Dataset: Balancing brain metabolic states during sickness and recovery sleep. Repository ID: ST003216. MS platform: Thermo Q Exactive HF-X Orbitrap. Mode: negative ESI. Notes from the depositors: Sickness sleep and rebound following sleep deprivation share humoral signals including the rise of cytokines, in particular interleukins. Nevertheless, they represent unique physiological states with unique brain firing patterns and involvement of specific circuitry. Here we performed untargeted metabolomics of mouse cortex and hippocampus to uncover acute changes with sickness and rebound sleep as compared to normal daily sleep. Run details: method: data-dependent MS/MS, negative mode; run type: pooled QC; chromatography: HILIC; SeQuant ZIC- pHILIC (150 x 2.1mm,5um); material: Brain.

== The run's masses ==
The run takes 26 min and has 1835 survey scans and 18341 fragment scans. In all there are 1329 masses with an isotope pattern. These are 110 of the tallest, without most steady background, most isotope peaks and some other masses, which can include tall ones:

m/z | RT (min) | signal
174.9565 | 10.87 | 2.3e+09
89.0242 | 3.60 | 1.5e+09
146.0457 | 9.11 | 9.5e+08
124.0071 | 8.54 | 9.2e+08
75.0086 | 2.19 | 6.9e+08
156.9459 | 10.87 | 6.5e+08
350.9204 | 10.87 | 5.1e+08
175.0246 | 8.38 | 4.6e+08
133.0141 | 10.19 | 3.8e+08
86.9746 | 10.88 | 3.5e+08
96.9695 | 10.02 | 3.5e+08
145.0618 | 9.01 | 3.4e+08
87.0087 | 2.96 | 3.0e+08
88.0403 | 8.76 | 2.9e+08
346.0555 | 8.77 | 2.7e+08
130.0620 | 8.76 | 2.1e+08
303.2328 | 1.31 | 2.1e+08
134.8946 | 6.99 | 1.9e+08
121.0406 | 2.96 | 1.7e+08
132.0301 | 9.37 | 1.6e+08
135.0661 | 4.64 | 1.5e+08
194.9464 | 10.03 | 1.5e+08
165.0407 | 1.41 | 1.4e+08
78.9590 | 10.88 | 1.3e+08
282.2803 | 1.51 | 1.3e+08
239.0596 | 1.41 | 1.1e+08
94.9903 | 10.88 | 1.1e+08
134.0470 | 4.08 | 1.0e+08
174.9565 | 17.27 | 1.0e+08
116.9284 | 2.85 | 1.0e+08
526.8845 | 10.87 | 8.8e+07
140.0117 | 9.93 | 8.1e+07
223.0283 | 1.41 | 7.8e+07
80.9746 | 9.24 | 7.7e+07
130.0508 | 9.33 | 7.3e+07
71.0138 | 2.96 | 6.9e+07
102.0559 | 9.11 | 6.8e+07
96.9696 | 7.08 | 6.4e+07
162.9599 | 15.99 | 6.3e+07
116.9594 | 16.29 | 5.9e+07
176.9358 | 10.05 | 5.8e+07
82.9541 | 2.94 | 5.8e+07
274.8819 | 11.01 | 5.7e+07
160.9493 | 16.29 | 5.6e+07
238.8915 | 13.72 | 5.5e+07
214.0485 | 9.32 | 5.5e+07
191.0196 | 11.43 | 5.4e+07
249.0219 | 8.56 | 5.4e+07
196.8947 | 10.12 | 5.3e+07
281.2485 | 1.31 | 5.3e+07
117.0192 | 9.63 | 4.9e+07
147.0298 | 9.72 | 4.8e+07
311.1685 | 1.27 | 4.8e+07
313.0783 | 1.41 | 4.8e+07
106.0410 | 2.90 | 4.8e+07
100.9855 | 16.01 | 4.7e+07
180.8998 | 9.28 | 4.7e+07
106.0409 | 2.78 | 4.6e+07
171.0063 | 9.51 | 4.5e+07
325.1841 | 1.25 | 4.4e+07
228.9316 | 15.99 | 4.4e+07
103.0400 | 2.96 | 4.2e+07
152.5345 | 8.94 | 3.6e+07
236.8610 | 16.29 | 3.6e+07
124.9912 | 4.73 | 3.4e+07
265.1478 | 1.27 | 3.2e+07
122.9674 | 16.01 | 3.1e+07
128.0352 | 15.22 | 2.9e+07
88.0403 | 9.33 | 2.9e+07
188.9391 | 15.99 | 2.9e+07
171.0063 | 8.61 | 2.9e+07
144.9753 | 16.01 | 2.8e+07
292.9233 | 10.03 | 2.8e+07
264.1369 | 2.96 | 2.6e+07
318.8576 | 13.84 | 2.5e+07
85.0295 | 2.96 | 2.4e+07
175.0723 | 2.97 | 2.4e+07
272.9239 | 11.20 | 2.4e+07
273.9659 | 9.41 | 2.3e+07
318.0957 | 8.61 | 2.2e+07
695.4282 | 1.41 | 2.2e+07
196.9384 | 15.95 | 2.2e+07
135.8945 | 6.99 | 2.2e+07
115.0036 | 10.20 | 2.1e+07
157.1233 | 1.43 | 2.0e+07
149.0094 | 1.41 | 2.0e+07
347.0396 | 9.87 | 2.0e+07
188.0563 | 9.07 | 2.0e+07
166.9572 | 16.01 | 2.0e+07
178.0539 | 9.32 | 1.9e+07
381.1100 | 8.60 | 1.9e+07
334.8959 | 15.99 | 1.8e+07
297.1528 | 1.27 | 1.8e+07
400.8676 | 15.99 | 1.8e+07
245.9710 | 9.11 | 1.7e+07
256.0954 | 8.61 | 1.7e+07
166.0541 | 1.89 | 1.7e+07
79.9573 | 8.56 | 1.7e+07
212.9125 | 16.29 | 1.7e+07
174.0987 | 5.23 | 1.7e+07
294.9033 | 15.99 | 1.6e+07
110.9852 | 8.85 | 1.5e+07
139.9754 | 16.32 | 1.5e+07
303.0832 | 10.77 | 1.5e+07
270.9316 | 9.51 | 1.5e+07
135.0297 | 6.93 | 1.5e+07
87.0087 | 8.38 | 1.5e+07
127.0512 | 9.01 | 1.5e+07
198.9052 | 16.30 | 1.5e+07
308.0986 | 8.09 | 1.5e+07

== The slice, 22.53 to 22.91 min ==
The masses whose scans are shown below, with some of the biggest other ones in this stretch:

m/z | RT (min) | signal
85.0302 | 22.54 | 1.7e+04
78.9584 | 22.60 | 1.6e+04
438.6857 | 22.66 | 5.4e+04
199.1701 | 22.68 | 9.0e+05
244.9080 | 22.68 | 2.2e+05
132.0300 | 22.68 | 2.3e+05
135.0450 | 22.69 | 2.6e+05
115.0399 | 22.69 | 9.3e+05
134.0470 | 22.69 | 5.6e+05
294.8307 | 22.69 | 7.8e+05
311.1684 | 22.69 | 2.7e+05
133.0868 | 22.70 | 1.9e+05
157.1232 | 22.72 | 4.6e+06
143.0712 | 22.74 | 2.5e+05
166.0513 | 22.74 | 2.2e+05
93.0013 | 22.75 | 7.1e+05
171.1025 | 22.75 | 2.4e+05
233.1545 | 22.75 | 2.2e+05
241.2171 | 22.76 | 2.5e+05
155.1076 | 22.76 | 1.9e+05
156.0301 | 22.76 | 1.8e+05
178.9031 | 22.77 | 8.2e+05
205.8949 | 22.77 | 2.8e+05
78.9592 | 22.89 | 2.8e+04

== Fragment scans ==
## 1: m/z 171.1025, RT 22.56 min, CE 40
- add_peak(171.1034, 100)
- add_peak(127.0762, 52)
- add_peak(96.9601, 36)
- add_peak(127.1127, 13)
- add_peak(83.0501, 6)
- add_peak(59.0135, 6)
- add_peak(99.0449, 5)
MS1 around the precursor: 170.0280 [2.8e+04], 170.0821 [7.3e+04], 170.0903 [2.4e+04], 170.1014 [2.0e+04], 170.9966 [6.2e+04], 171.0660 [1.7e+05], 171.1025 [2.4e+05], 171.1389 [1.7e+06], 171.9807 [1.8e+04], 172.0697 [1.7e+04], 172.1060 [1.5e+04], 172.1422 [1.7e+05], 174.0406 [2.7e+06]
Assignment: Tentative composition C9H15O3-. Confidence 0.90. The spectrum may be mixed.
Peaks:
- 171.1034 = C9H15O3- precursor
- 127.1127 = C8H15O- (loss of CO2)
- 127.0762 = C7H11O2- (loss of C2H4O)
- 99.0449 = C5H7O2- (loss of C4H8O)
- 83.0501 = C5H7O- (loss of C4H8O2)
- 59.0135 = C2H3O2-

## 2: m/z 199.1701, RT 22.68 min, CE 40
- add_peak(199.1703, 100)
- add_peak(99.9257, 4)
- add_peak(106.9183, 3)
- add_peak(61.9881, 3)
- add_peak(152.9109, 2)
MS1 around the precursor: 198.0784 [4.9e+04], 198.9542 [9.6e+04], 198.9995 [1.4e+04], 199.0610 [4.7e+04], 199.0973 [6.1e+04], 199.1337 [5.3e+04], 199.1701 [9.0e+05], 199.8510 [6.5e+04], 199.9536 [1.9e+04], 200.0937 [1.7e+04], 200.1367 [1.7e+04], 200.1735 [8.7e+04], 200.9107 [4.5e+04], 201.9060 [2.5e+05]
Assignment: The ion is C12H23O2-.

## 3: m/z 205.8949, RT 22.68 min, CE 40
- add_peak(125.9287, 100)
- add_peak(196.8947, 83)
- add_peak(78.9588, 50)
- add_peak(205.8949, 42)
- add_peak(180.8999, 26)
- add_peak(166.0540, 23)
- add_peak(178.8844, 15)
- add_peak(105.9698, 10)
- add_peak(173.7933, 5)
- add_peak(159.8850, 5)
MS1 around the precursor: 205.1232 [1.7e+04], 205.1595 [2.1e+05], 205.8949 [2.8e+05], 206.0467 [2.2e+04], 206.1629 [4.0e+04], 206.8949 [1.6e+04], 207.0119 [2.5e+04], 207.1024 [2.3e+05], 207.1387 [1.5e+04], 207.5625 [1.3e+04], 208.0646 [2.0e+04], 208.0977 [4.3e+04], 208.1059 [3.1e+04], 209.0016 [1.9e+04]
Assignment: Likely inorganic or metal-containing ion. Confidence 0.80.

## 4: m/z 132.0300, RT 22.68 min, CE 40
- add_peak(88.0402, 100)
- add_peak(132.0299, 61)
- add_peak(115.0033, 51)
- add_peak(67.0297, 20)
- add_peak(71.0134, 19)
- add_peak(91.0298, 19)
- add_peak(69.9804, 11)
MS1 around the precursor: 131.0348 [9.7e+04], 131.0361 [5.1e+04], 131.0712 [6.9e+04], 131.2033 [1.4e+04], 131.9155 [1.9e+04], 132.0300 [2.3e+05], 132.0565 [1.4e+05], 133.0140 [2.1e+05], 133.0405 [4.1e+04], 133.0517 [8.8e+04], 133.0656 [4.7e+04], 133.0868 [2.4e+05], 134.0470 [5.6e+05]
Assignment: The ion is C4H6NO4-. Confidence 1.00. Likely class: Carboxylic acids and derivatives.
Peaks:
- 132.0299 = C4H6NO4- precursor
- 115.0033 = C4H3O4- (loss of NH3)
- 88.0402 = C3H6NO2- (loss of CO2)
- 71.0134 = C3H3O2- (loss of CH3NO2)

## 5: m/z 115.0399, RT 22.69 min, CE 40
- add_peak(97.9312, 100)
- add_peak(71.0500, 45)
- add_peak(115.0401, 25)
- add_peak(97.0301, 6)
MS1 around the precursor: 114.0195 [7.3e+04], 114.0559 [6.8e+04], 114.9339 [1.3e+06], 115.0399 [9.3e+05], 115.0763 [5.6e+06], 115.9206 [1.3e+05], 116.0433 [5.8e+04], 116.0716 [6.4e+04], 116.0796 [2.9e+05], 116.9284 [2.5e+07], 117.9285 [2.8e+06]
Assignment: Ion C5H7O3-, likely [M-H]- of C5H8O3; structure open. The spectrum may be mixed.

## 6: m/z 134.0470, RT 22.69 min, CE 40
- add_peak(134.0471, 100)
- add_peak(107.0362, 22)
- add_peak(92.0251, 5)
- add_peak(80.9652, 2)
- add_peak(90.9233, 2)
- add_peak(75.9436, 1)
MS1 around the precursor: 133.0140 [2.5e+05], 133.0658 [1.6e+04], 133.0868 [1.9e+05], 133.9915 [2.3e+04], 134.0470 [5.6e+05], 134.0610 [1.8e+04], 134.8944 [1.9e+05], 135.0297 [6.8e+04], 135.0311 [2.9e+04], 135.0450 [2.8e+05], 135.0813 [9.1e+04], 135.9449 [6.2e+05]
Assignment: The ion is C5H4N5-. A better scan would help confirm this. Confidence 0.98.
Peaks:
- 134.0471 = C5H4N5- precursor
- 107.0362 = C4H3N4- (loss of HCN)
- 92.0251 = C4H2N3- (loss of CH2N2)

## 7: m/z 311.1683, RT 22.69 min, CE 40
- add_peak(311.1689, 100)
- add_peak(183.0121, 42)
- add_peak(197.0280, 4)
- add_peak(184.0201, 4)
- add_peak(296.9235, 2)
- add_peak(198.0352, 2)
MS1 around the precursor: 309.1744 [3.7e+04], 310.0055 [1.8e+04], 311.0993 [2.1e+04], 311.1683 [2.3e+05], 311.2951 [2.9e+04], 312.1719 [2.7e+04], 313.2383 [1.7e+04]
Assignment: Ion C17H27O3S-, likely [M-H]- of C17H28O3S; structure open. Confidence 0.99. Likely class: Benzene and substituted derivatives.
Peaks:
- 311.1689 = C17H27O3S- precursor
- 197.0280 = C9H9O3S-
- 184.0201 = C8H8O3S-•
- 183.0121 = C8H7O3S-
Structure candidates for C17H28O3S [M-H]-, most likely first:
- 4-undecan-3-ylbenzenesulfonic acid, CCCCCCCCC(CC)c1ccc(S(=O)(=O)O)cc1, p=13%
- 4-undecan-6-ylbenzenesulfonic acid, CCCCCC(CCCCC)c1ccc(S(=O)(=O)O)cc1, p=11%
- C11-LAS, CCCCCCC(CCCC)c1ccc(S(=O)(=O)O)cc1, p=7%
- 4-undecan-2-ylbenzenesulfonic acid, CCCCCCCCCC(C)c1ccc(S(=O)(=O)O)cc1, p=7%
- not listed, p=62%

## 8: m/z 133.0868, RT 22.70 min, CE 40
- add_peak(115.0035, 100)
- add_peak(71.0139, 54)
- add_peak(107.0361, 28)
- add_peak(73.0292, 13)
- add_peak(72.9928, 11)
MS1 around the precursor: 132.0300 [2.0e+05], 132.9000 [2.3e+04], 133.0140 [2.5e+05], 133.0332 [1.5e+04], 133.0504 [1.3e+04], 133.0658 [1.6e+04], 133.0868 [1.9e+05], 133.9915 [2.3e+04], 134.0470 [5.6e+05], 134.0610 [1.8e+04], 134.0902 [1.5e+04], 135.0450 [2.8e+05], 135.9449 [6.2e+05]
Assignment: Tentative composition C6H13O3-. The spectrum may be mixed.

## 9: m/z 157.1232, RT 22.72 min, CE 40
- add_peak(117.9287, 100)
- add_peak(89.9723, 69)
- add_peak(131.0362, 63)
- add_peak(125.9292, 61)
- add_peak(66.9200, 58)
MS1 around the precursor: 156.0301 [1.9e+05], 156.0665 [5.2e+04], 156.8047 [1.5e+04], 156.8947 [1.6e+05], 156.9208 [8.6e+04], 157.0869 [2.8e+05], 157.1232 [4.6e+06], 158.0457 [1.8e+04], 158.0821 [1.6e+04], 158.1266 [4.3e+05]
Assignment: The ion is C9H17O2-. Much of the strong signal is not assigned to this ion.

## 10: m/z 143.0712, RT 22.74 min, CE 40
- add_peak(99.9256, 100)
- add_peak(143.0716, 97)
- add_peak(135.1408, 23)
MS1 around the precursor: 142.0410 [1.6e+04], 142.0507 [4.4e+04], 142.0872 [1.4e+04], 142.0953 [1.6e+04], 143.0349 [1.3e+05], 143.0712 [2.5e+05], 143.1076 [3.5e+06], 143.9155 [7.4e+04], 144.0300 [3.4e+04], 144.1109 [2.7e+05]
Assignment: The ion is C7H11O3-. A better scan would help confirm this. The spectrum may be mixed.

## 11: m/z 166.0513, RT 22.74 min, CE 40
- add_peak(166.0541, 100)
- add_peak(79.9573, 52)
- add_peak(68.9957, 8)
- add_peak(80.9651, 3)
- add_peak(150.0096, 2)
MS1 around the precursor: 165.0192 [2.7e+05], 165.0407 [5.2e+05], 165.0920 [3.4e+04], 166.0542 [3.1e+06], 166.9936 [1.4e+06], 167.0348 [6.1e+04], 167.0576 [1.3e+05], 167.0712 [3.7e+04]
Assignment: Ion C5H12NO3S-, likely [M-H]- of C5H13NO3S; structure open. Confidence 0.82. Likely class: Organic sulfonic acids and derivatives.
Peaks:
- 166.0541 = C5H12NO3S- precursor
- 80.9651 = HO3S- (loss of C5H11N)
Structure candidates for C5H13NO3S [M-H]-, most likely first:
- 5-aminopentane-1-sulfonic acid, NCCCCCS(=O)(=O)O, p=5%
- 2-(propylamino)ethanesulfonic acid, CCCNCCS(=O)(=O)O, p=5%
- 2-methyl-1-(methylamino)propane-1-sulfonic acid, CNC(C(C)C)S(=O)(=O)O, p=4%
- 3-amino-2-methylbutane-2-sulfonic acid, CC(N)C(C)(C)S(=O)(=O)O, p=4%
- not listed, p=82%

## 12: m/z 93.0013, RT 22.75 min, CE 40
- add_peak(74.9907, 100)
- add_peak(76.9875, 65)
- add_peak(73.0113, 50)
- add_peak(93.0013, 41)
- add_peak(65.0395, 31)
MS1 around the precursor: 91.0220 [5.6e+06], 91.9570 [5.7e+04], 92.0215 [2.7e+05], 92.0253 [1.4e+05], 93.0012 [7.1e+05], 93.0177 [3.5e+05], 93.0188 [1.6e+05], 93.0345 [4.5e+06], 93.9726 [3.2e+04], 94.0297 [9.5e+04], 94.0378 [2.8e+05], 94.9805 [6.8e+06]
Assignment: Tentative composition C2H5O2S-. Another ion of the same compound would help confirm this. The spectrum may be mixed.

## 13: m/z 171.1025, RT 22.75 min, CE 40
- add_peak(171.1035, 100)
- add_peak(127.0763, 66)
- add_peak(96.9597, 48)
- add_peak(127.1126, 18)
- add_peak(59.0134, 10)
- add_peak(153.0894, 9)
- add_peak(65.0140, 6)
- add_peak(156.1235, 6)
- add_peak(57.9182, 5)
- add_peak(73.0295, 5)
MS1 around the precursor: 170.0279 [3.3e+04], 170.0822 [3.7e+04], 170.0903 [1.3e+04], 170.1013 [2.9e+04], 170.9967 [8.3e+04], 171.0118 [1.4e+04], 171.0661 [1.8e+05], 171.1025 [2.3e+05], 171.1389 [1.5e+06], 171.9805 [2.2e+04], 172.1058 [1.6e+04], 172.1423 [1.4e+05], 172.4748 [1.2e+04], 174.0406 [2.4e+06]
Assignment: Tentative composition C9H15O3-. Confidence 0.90. The spectrum may be mixed.
Peaks:
- 171.1035 = C9H15O3- precursor
- 127.1126 = C8H15O- (loss of CO2)
- 127.0763 = C7H11O2- (loss of C2H4O)
- 73.0295 = C3H5O2- (loss of C6H10O)
- 59.0134 = C2H3O2-

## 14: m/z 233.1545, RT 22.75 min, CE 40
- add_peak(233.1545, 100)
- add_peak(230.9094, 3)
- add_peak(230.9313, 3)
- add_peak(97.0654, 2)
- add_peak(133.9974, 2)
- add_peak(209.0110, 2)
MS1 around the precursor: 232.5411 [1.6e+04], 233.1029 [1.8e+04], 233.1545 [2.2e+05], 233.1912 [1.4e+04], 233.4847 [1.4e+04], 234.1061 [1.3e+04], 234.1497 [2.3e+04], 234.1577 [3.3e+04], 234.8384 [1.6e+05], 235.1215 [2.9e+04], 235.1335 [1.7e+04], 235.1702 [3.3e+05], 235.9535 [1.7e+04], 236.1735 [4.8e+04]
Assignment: The ion is C15H21O2-.

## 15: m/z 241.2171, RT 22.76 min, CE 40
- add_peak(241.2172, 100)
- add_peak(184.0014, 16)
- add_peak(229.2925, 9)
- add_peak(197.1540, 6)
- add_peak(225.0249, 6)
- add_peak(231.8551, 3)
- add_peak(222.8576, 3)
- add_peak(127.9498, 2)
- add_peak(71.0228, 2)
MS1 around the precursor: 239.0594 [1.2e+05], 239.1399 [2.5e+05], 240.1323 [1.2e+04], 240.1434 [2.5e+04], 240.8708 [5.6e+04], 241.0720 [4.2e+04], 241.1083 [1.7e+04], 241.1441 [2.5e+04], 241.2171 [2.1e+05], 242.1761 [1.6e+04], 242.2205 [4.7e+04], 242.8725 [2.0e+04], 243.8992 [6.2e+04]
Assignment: Ion C15H29O2-, likely [M-H]- of C15H30O2; structure open.

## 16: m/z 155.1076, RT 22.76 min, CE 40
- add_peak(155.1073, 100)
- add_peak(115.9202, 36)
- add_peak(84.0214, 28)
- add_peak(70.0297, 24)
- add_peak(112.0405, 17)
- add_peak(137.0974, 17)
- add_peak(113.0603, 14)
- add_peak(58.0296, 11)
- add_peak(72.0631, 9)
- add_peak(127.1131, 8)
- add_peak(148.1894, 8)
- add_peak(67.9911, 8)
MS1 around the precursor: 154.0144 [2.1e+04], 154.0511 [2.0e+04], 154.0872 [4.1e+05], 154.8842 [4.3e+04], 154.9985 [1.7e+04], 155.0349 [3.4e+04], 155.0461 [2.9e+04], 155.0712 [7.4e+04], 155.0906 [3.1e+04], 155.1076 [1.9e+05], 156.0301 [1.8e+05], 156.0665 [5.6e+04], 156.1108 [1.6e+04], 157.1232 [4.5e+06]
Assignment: Ion C9H15O2-, likely [M-H]- of C9H16O2; structure open. The spectrum may be mixed.

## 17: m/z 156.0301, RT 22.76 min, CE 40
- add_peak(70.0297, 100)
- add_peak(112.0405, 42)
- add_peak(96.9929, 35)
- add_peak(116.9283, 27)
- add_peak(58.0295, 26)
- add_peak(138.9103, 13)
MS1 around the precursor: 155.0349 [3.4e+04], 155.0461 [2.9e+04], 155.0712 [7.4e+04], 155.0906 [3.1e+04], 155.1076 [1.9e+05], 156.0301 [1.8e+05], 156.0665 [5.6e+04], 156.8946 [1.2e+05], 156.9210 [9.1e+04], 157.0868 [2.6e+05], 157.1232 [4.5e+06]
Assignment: The ion is C6H6NO4-. Confidence 1.00.
Peaks:
- 112.0405 = C5H6NO2- (loss of CO2)
- 96.9929 = C4HO3- (loss of C2H5NO)
- 70.0297 = C3H4NO- (loss of C3H2O3)
- 58.0295 = C2H4NO- (loss of C4H2O3)

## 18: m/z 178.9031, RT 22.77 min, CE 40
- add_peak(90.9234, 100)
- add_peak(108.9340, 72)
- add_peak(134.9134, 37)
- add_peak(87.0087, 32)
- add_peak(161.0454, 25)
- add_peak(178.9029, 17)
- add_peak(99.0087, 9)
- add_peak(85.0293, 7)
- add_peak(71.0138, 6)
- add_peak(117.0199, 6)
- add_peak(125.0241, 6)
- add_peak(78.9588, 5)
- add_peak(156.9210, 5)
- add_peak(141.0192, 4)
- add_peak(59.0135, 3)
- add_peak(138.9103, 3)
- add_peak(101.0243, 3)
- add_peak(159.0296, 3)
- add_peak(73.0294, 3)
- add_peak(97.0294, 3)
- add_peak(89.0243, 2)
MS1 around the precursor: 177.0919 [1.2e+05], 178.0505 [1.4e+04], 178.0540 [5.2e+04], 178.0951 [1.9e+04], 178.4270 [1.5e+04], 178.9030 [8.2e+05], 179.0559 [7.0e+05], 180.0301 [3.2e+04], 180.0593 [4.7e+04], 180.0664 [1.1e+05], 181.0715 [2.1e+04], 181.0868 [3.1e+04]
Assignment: Likely inorganic or metal-containing ion. A better scan would help confirm this. Confidence 0.78.

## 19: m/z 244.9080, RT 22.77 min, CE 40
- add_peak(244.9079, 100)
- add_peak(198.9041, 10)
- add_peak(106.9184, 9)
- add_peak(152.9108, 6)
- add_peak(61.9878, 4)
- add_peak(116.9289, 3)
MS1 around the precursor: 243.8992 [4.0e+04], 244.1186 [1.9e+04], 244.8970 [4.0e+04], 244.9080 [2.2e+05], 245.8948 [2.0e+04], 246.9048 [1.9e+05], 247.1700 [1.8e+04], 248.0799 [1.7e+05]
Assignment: Likely inorganic or metal-containing ion. Confidence 0.80.

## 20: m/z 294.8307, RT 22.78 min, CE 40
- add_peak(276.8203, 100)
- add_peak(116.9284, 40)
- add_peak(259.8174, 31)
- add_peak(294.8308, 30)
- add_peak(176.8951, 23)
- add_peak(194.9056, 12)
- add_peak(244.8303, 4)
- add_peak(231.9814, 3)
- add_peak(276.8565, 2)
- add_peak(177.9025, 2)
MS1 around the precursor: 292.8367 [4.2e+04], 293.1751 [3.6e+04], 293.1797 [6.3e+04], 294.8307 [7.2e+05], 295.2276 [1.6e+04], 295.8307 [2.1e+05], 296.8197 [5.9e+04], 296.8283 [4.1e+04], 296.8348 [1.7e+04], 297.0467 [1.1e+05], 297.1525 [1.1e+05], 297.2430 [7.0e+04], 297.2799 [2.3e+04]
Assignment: Likely inorganic or metal-containing ion. Confidence 0.80.

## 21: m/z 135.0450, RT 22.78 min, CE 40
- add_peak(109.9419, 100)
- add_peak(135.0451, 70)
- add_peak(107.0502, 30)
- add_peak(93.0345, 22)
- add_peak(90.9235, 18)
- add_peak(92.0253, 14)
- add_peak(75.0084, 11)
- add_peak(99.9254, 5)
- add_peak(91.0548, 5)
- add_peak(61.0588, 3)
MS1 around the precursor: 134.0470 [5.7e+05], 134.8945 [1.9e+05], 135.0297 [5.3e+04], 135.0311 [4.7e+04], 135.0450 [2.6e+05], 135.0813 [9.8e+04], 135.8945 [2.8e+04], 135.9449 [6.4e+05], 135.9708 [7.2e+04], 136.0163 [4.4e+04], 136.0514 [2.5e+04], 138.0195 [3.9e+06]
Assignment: Ion C8H7O2-, likely [M-H]- of C8H8O2; structure open. The spectrum may be mixed.

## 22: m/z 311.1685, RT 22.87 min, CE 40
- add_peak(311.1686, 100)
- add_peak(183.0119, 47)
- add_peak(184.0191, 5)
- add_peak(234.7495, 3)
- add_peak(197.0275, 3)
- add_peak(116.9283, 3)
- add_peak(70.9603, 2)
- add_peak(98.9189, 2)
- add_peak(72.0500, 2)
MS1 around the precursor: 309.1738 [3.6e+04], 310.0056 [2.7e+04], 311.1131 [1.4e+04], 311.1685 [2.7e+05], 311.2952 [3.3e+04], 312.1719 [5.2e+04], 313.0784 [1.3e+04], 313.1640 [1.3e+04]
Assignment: Ion C17H27O3S-, likely [M-H]- of C17H28O3S; structure open. Confidence 0.97. Likely class: Benzene and substituted derivatives.
Peaks:
- 311.1686 = C17H27O3S- precursor
- 197.0275 = C9H9O3S-
- 184.0191 = C8H8O3S-•
- 183.0119 = C8H7O3S-
Structure candidates for C17H28O3S [M-H]-, most likely first:
- 4-undecan-3-ylbenzenesulfonic acid, CCCCCCCCC(CC)c1ccc(S(=O)(=O)O)cc1, p=13%
- 4-undecan-6-ylbenzenesulfonic acid, CCCCCC(CCCCC)c1ccc(S(=O)(=O)O)cc1, p=11%
- C11-LAS, CCCCCCC(CCCC)c1ccc(S(=O)(=O)O)cc1, p=7%
- 4-undecan-2-ylbenzenesulfonic acid, CCCCCCCCCC(C)c1ccc(S(=O)(=O)O)cc1, p=7%
- not listed, p=62%

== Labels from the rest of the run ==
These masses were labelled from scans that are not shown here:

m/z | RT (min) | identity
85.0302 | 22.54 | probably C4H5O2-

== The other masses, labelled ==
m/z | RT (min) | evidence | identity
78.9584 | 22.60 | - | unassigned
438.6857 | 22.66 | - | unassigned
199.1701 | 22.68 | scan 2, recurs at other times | probably C12H23O2- (perhaps background, or a peak's tail)
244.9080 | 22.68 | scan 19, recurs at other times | probably an inorganic or metal-containing ion (perhaps background, or a peak's tail)
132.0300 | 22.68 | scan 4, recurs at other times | C4H6NO4- (perhaps background, or a peak's tail)
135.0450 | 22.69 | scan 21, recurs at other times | probably C8H8O2 [M-H]- (the spectrum may be mixed) (perhaps background, or a peak's tail)
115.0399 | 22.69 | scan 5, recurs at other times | probably C5H8O3 [M-H]- (the spectrum may be mixed) (perhaps background, or a peak's tail)
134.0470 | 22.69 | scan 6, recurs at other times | probably C5H4N5- (perhaps background, or a peak's tail)
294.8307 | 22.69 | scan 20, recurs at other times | probably an inorganic or metal-containing ion (perhaps background, or a peak's tail)
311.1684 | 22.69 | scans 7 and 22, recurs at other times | probably C17H28O3S [M-H]- (perhaps background, or a peak's tail)
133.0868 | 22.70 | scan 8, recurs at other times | tentatively C6H13O3- (the spectrum may be mixed) (perhaps background, or a peak's tail)
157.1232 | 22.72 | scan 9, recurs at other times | probably C9H17O2- (the spectrum may be mixed) (perhaps background, or a peak's tail)
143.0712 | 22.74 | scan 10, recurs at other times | probably C7H11O3- (the spectrum may be mixed) (perhaps background, or a peak's tail)
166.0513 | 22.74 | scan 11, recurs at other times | probably C5H13NO3S [M-H]- (perhaps background, or a peak's tail)
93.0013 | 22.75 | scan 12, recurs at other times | tentatively C2H5O2S- (the spectrum may be mixed) (perhaps background, or a peak's tail)
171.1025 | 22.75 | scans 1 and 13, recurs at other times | tentatively C9H15O3- (the spectrum may be mixed) (perhaps background, or a peak's tail)
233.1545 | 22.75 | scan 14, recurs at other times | probably C15H21O2- (perhaps background, or a peak's tail)
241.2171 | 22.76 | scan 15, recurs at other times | probably C15H30O2 [M-H]- (perhaps background, or a peak's tail)
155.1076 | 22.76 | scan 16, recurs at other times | probably C9H16O2 [M-H]- (the spectrum may be mixed) (perhaps background, or a peak's tail)
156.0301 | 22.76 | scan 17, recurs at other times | C6H6NO4- (perhaps background, or a peak's tail)
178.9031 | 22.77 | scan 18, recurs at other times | probably an inorganic or metal-containing ion (perhaps background, or a peak's tail)
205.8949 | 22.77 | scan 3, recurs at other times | probably an inorganic or metal-containing ion (perhaps background, or a peak's tail)
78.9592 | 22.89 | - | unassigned